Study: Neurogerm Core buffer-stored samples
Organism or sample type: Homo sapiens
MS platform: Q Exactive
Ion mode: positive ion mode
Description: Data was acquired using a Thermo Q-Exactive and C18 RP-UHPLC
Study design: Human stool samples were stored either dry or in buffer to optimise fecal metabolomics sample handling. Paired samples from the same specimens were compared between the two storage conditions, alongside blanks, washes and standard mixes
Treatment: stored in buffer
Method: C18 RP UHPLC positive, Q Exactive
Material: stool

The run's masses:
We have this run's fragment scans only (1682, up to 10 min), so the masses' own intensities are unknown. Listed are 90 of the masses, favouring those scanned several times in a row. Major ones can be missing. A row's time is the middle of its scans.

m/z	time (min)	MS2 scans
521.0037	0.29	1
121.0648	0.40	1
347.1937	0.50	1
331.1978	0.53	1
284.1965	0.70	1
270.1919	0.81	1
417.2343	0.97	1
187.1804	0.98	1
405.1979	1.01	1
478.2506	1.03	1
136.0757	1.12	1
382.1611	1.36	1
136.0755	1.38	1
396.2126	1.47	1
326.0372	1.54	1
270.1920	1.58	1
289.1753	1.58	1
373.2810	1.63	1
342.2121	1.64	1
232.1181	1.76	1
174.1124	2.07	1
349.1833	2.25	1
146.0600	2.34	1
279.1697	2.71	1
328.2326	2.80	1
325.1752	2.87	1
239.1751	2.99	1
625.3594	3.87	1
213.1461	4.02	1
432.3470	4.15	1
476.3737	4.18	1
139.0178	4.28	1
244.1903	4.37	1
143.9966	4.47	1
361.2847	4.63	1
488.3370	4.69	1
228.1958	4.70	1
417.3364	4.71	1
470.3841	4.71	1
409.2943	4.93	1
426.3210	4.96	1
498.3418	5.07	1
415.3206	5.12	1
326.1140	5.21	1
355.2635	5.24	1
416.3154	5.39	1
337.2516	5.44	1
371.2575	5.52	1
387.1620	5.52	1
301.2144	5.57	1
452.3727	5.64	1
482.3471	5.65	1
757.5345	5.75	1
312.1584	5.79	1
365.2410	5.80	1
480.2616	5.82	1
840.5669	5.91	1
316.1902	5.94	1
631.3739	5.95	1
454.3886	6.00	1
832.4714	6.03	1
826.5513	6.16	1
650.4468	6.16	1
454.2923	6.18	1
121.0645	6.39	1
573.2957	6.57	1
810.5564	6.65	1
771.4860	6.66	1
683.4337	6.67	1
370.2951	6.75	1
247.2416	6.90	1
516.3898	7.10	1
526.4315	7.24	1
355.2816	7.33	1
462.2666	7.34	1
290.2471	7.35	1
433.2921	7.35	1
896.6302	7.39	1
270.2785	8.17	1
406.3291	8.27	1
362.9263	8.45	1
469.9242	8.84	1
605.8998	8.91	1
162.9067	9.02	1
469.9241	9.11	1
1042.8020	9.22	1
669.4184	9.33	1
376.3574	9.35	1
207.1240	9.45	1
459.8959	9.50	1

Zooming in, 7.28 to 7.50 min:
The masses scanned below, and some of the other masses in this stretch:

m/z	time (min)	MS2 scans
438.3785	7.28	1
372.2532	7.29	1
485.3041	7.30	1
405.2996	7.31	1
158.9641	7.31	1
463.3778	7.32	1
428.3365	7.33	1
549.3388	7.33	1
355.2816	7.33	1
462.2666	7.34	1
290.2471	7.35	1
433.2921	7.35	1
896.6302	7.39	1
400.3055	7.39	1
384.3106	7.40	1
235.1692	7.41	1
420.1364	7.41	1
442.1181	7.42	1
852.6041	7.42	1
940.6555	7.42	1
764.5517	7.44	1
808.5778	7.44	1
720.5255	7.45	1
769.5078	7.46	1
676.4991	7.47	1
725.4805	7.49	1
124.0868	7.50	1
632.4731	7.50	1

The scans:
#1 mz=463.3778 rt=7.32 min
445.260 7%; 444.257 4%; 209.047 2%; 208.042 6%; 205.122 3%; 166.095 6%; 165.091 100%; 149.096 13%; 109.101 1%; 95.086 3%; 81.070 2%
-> Ion C29H51O4+, likely [M+H]+ of C29H50O4; structure open.
Peak formulas, by exact mass: 149.096 C10H13O+; 165.091 C10H13O2+

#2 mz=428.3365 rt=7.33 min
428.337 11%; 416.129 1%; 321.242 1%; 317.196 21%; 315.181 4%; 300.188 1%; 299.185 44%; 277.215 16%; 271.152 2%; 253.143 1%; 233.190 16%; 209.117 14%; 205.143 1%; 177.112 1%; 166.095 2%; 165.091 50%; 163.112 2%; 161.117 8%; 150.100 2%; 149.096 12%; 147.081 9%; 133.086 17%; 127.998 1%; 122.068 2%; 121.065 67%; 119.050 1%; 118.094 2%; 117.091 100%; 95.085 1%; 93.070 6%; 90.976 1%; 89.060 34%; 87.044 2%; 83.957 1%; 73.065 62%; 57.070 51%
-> [M+NH4]+ of C24H42O5, probably CCOCCOCCOCCOCCOc1ccc(C(C)(C)CC(C)(C)C)cc1. Likely class: Benzene and substituted derivatives.
Structure candidates for C24H42O5 [M+NH4]+, most likely first: CCOCCOCCOCCOCCOc1ccc(C(C)(C)CC(C)(C)C)cc1 (74%); not listed (26%)
Peak formulas, by exact mass: 57.070 C4H9+ (*C(C)(C)C); 73.065 C4H9O+ (*CCOCC); 93.070 C7H9+; 117.091 C6H13O2+ (*CCOCCOCC); 121.065 C8H9O+; 147.081 C10H11O+; 149.096 C10H13O+; 161.117 C8H17O3+ (*CCOCCOCCOCC); 165.091 C10H13O2+; 209.117 C12H17O3+; 233.190 C16H25O+ (*CCOc1ccc(C(C)(C)CC(C)(C)C)cc1); 299.185 C16H27O5+ (*c1ccc(OCCOCCOCCOCCOCC)cc1); 428.337 C24H46NO5+ precursor

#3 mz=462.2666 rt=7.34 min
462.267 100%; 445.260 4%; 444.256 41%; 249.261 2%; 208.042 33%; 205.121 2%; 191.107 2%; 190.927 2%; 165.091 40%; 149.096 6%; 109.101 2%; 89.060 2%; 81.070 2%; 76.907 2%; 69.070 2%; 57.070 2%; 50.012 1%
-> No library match. Tentative formulas, best first: C20H41NNaO9+ 0.51; C26H40NO4S+ 0.48. The first would be C20H41NO9 as [M+Na]+. Assuming C20H41NNaO9+: fragment formulas: 444.256 C20H39NNaO8+, 208.042 C4H11NNaO7+, 191.107 C12H15O2+, 165.091 C10H13O2+, 149.096 C10H13O+, 109.101 C8H13+, 89.060 C4H9O2+, 81.070 C6H9+, 57.070 C4H9+. Neutral losses: H2O to 444.256.

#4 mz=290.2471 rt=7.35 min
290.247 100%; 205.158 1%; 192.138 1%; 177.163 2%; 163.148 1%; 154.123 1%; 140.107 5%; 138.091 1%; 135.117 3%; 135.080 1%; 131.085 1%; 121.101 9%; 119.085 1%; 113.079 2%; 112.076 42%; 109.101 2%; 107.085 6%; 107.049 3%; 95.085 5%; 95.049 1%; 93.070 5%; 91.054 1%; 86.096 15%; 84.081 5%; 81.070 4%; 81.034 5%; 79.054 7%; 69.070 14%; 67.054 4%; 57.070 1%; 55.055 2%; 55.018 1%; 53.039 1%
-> Tentatively the lipid FA 14:3 amide of piperidine (C19H31NO, [M+H]+).
Peak formulas, by exact mass: 55.055 C4H7+; 67.054 C5H7+; 69.070 C5H9+; 79.054 C6H7+; 81.034 C5H5O+; 81.070 C6H9+; 84.081 C5H10N+; 86.096 C5H12N+; 93.070 C7H9+; 95.085 C7H11+; 107.049 C7H7O+; 107.085 C8H11+; 112.076 C6H10NO+; 121.101 C9H13+; 135.117 C10H15+; 140.107 C8H14NO+; 177.163 C13H21+; 290.247 C19H32NO+ precursor

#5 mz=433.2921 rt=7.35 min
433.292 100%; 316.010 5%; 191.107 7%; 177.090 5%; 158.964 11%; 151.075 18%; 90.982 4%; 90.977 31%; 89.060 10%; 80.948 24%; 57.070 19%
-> Comes out with scan 2, and together they fit one molecule, C24H42O5, as [M+NH4]+ there and [M+Na]+ here. That would make the ion C24H42NaO5+.

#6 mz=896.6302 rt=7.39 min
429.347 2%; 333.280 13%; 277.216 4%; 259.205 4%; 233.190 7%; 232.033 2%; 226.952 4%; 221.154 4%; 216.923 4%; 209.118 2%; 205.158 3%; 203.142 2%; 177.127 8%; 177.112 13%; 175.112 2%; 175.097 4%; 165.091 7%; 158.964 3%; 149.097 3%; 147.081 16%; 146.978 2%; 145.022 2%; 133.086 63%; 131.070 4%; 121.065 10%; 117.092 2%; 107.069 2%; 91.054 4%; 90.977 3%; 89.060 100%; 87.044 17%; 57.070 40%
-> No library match. No confident formula. Low-mass fragments fit 89.060 C4H9O2+, 87.044 C4H7O2+, 57.070 C4H9+. Possible markers: 89.060 (polyethylene glycol unit).

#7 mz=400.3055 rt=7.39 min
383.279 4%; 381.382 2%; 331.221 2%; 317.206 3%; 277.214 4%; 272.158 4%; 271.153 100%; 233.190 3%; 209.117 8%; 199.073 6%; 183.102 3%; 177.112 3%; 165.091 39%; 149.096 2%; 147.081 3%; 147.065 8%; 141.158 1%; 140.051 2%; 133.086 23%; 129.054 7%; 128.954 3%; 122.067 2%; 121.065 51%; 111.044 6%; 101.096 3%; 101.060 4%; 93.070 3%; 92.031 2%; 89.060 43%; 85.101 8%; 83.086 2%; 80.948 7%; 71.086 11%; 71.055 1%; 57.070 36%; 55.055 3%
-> [M+NH4]+ of C22H38O5, probably Triton X-45(n=4), CC(C)(C)CC(C)(C)c1ccc(OCCOCCOCCOCCO)cc1.
Structure candidates for C22H38O5 [M+NH4]+, most likely first: Triton X-45(n=4), CC(C)(C)CC(C)(C)c1ccc(OCCOCCOCCOCCO)cc1 (78%); not listed (22%)
Peak formulas, by exact mass: 57.070 C4H9+ (*C(C)(C)C); 71.086 C5H11+ (*CC(C)(C)C); 85.101 C6H13+; 111.044 C6H7O2+; 121.065 C8H9O+; 129.054 C6H9O3+; 147.065 C6H11O4+; 165.091 C10H13O2+; 209.117 C12H17O3+; 271.153 C14H23O5+ (*c1ccc(OCCOCCOCCOCCO)cc1)

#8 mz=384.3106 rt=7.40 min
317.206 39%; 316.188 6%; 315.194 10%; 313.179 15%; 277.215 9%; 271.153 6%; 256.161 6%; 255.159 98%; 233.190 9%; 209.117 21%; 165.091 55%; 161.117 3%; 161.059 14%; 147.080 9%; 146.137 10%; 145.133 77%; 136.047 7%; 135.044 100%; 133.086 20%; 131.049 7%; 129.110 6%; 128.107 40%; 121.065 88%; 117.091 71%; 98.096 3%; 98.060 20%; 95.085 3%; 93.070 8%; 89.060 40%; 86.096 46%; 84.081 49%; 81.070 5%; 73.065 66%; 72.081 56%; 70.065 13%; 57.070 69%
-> Ion formula C22H42NO4+; adduct and structure open.
Peak formulas, by exact mass: 57.070 C4H9+; 73.065 C4H9O+; 81.070 C6H9+; 93.070 C7H9+; 117.091 C6H13O2+; 121.065 C8H9O+; 131.049 C9H7O+; 135.044 C8H7O2+; 147.080 C10H11O+; 161.059 C10H9O2+; 165.091 C10H13O2+; 209.117 C12H17O3+; 255.159 C14H23O4+

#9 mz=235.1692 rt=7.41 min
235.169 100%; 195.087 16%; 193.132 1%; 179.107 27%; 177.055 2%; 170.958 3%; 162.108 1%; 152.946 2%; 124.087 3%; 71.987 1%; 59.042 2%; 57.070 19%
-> Ion C15H23O2+, likely [M+H]+ of C15H22O2; structure open. A better scan would help confirm this.
Structure candidates for C15H22O2 [M+H]+, most likely first: 3,5-Ditert-butyl-4-hydroxybenzaldehyde, CC(C)(C)c1cc(C=O)cc(C(C)(C)C)c1O (32%); 3,5-Di-tert-butylsalicylaldehyde, CC(C)(C)c1cc(C=O)c(O)c(C(C)(C)C)c1 (8%); butan-2-yl 4-tert-butylbenzoate, CCC(C)OC(=O)c1ccc(C(C)(C)C)cc1 (4%); 2-methylpropyl 4-butylbenzoate, CCCCc1ccc(C(=O)OCC(C)C)cc1 (3%); not listed (53%)
Peak formulas, by exact mass: 57.070 C4H9+; 179.107 C11H15O2+; 235.169 C15H23O2+ precursor

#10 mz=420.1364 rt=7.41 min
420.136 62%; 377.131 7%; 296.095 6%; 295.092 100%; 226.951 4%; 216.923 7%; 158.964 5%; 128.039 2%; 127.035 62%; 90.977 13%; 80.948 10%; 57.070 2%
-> [M+H]+ of C20H19F2N3O5: Dolutegravir, CC1CCOC2Cn3cc(C(=O)NCc4ccc(F)cc4F)c(=O)c(O)c3C(=O)N12, or an isomer much like it.
Structure candidates for C20H19F2N3O5 [M+H]+, most likely first: Dolutegravir, CC1CCOC2Cn3cc(C(=O)NCc4ccc(F)cc4F)c(=O)c(O)c3C(=O)N12 (47%); COc1c2n(cc(C(=O)NCc3ccc(F)cc3F)c1=O)CC1OCC(C)N1C2=O (4%); not listed (49%)
Peak formulas, by exact mass: 377.131 C19H19F2N2O4+; 420.136 C20H20F2N3O5+ precursor

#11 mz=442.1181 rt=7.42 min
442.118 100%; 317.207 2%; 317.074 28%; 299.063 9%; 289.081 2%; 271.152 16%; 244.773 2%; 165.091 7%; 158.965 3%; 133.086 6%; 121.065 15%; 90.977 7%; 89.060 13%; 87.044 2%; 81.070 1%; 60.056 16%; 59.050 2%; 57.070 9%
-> [M+Na]+ of C20H19F2N3O5, probably Dolutegravir, CC1CCOC2Cn3cc(C(=O)NCc4ccc(F)cc4F)c(=O)c(O)c3C(=O)N12.
Structure candidates for C20H19F2N3O5 [M+Na]+, most likely first: Dolutegravir, CC1CCOC2Cn3cc(C(=O)NCc4ccc(F)cc4F)c(=O)c(O)c3C(=O)N12 (79%); not listed (21%)
Peak formulas, by exact mass: 57.070 C4H9+; 59.050 C3H7O+; 81.070 C6H9+; 87.044 C4H7O2+; 121.065 C8H9O+; 165.091 C10H13O2+; 442.118 C20H19F2N3NaO5+ precursor

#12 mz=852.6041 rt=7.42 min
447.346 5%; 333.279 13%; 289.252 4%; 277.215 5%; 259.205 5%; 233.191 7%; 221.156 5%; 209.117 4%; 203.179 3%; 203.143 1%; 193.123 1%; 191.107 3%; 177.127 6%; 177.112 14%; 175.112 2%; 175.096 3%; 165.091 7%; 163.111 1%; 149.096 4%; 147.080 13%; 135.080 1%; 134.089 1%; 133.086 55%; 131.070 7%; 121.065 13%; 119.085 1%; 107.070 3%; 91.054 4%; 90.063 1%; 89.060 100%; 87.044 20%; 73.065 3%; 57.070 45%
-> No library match. No confident formula. Low-mass fragments fit 133.086 C6H13O3+, 131.070 C6H11O3+, 121.065 C8H9O+, 89.060 C4H9O2+, 87.044 C4H7O2+, 57.070 C4H9+. Possible markers: 133.086 (polyethylene glycol unit), 89.060 (polyethylene glycol unit).

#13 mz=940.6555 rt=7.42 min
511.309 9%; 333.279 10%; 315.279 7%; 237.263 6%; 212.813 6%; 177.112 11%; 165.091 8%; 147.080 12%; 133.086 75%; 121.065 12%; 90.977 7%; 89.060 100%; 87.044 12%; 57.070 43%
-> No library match. No confident formula. Low-mass fragments fit 165.091 C10H13O2+, 133.086 C6H13O3+, 89.060 C4H9O2+, 87.044 C4H7O2+, 57.070 C4H9+. Possible markers: 133.086 (polyethylene glycol unit), 89.060 (polyethylene glycol unit).

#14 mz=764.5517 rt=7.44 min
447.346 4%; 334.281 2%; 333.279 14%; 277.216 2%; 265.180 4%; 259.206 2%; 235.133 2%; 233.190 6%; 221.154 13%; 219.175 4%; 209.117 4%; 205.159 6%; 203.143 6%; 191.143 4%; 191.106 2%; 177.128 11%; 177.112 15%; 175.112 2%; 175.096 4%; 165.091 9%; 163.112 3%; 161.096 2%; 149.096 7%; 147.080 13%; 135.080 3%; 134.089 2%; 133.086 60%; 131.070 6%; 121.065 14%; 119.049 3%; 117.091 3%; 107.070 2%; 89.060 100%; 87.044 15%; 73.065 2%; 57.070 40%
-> Ion C40H78NO12+, likely [M+NH4]+ of C40H74O12; structure open. Likely class: Benzene and substituted derivatives.
Peak formulas, by exact mass: 57.070 C4H9+; 87.044 C4H7O2+; 89.060 C4H9O2+; 121.065 C8H9O+; 131.070 C6H11O3+; 133.086 C6H13O3+; 147.080 C10H11O+; 149.096 C10H13O+; 165.091 C10H13O2+; 177.112 C8H17O4+; 177.128 C12H17O+; 203.143 C14H19O+; 205.159 C14H21O+; 209.117 C12H17O3+; 221.154 C14H21O2+; 233.190 C16H25O+; 333.279 C22H37O2+

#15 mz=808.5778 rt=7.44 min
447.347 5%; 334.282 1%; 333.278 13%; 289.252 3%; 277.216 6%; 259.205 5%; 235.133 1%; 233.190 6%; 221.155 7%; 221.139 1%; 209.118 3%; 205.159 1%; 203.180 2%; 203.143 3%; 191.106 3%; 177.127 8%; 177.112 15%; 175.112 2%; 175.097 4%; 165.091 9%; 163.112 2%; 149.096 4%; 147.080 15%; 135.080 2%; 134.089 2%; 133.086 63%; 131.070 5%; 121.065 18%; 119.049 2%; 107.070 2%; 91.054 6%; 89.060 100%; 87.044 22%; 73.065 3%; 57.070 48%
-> Ion C42H82NO13+, likely [M+NH4]+ of C42H78O13; structure open.
Peak formulas, by exact mass: 57.070 C4H9+; 87.044 C4H7O2+; 89.060 C4H9O2+; 91.054 C7H7+; 121.065 C8H9O+; 131.070 C6H11O3+; 133.086 C6H13O3+; 147.080 C10H11O+; 149.096 C10H13O+; 165.091 C10H13O2+; 175.097 C8H15O4+; 177.112 C8H17O4+; 177.127 C12H17O+; 233.190 C16H25O+; 259.205 C18H27O+; 277.216 C18H29O2+; 333.278 C22H37O2+

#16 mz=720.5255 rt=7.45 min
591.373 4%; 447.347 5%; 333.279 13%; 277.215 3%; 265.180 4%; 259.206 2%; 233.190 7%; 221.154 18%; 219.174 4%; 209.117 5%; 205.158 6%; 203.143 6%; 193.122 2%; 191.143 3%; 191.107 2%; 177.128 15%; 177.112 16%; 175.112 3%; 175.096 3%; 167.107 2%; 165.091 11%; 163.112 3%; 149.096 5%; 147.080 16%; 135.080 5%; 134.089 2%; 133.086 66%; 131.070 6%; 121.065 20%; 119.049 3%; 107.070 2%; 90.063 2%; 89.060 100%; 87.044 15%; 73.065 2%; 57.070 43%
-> Tentative composition C38H74NO11+.
Structure candidates for C38H70O11 [M+NH4]+, most likely first: CCCCCCCCCCCCc1ccc(OCCOCCOCCOCCOCCOCCOCCOCCOCCOCCO)cc1 (in silico) (22%); not listed (78%)
Peak formulas, by exact mass: 57.070 C4H9+; 87.044 C4H7O2+; 121.065 C8H9O+; 131.070 C6H11O3+; 135.080 C9H11O+; 147.080 C10H11O+; 149.096 C10H13O+; 165.091 C10H13O2+; 177.128 C12H17O+; 203.143 C14H19O+; 205.158 C14H21O+; 209.117 C12H17O3+; 221.154 C14H21O2+; 233.190 C16H25O+; 333.279 C22H37O2+; 591.373 C30H55O11+

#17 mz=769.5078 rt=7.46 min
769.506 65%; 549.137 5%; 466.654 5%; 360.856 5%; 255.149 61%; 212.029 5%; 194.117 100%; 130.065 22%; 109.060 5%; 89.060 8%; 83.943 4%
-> Appears at about the same time as scan 14, and together they fit one molecule, C40H74O12, as [M+NH4]+ there and [M+Na]+ here. The ion is then C40H74NaO12+.

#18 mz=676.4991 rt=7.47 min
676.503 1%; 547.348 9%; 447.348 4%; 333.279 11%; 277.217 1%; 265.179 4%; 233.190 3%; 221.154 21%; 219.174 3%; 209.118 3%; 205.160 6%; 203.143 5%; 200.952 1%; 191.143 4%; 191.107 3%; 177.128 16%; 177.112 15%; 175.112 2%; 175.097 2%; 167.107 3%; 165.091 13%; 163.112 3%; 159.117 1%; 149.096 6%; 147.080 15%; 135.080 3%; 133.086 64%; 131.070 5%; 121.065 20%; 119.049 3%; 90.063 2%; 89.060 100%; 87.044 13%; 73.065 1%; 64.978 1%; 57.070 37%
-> Ion C36H70NO10+, likely [M+NH4]+ of C36H66O10; structure open.
Structure candidates for C36H66O10 [M+NH4]+, most likely first: CCCCCCCCCCCCc1ccc(OCCOCCOCCOCCOCCOCCOCCOCCOCCO)cc1 (15%); CC(C)(C)CC(C)(C)c1ccc(OCCOCCOCCOCCOCCOCCOCCOCCOCCO)c(C(C)(C)C)c1 (in silico) (4%); not listed (81%)
Peak formulas, by exact mass: 57.070 C4H9+; 87.044 C4H7O2+; 121.065 C8H9O+; 131.070 C6H11O3+; 147.080 C10H11O+; 149.096 C10H13O+; 165.091 C10H13O2+; 177.128 C12H17O+; 203.143 C14H19O+; 221.154 C14H21O2+; 265.179 C16H25O3+; 333.279 C22H37O2+; 547.348 C28H51O10+; 676.503 C36H70NO10+ precursor

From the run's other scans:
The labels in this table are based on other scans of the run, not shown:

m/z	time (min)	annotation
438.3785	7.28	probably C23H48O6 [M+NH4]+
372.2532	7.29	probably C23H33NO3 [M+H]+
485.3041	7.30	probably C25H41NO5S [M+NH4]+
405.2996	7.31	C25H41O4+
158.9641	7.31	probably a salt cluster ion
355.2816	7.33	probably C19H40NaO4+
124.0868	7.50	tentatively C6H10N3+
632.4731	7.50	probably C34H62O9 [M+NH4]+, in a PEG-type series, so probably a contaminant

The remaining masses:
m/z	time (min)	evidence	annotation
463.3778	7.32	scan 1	probably C29H50O4 [M+H]+
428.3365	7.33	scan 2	likely CCOCCOCCOCCOCCOc1ccc(C(C)(C)CC(C)(C)C)cc1, C24H42O5 [M+NH4]+, usually a lab contaminant
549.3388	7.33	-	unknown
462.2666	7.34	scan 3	unknown
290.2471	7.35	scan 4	tentatively FA 14:3 amide of piperidine, C19H31NO [M+H]+
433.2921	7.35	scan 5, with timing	probably [M+Na]+ of the molecule that gives 428.3365 (likely CCOCCOCCOCCOCCOc1ccc(C(C)(C)CC(C)(C)C)cc1), usually a lab contaminant
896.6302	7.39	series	probably a PEG-type polymer or detergent, in a series 44.026 Da apart in neutral mass
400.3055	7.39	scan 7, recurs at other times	likely Triton X-45(n=4), C22H38O5 [M+NH4]+, usually a lab contaminant (perhaps background, or a peak's tail)
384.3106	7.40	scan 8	C22H42NO4+, in a PEG-type series, so probably a contaminant
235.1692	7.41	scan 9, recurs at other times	probably C15H22O2 [M+H]+ (perhaps background, or a peak's tail)
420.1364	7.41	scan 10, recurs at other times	Dolutegravir or an isomer, C20H19F2N3O5 [M+H]+ (perhaps background, or a peak's tail)
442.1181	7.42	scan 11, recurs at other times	likely Dolutegravir, C20H19F2N3O5 [M+Na]+ (perhaps background, or a peak's tail)
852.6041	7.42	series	probably a PEG-type polymer or detergent, in a series 44.026 Da apart in neutral mass
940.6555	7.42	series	probably a PEG-type polymer or detergent, in a series 44.026 Da apart in neutral mass
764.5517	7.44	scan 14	probably C40H74O12 [M+NH4]+, in a PEG-type series, so probably a contaminant
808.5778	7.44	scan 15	probably C42H78O13 [M+NH4]+, in a PEG-type series, so probably a contaminant
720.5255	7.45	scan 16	tentatively C38H74NO11+, in a PEG-type series, so probably a contaminant
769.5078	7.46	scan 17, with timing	probably [M+Na]+ of the molecule that gives 764.5517 (C40H74O12), in a PEG-type series, so probably a contaminant
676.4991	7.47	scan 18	probably C36H66O10 [M+NH4]+, in a PEG-type series, so probably a contaminant
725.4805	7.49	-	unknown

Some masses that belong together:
- At 7.33 min, 2 masses probably come from one molecule, likely CCOCCOCCOCCOCCOc1ccc(C(C)(C)CC(C)(C)C)cc1 (C24H42O5), usually a lab contaminant: 428.3365 [M+NH4]+ and 433.2921 [M+Na]+.
- At 7.44 min, 2 masses probably come from one molecule, C40H74O12, in a PEG-type series, so probably a contaminant: 764.5517 [M+NH4]+ and 769.5078 [M+Na]+.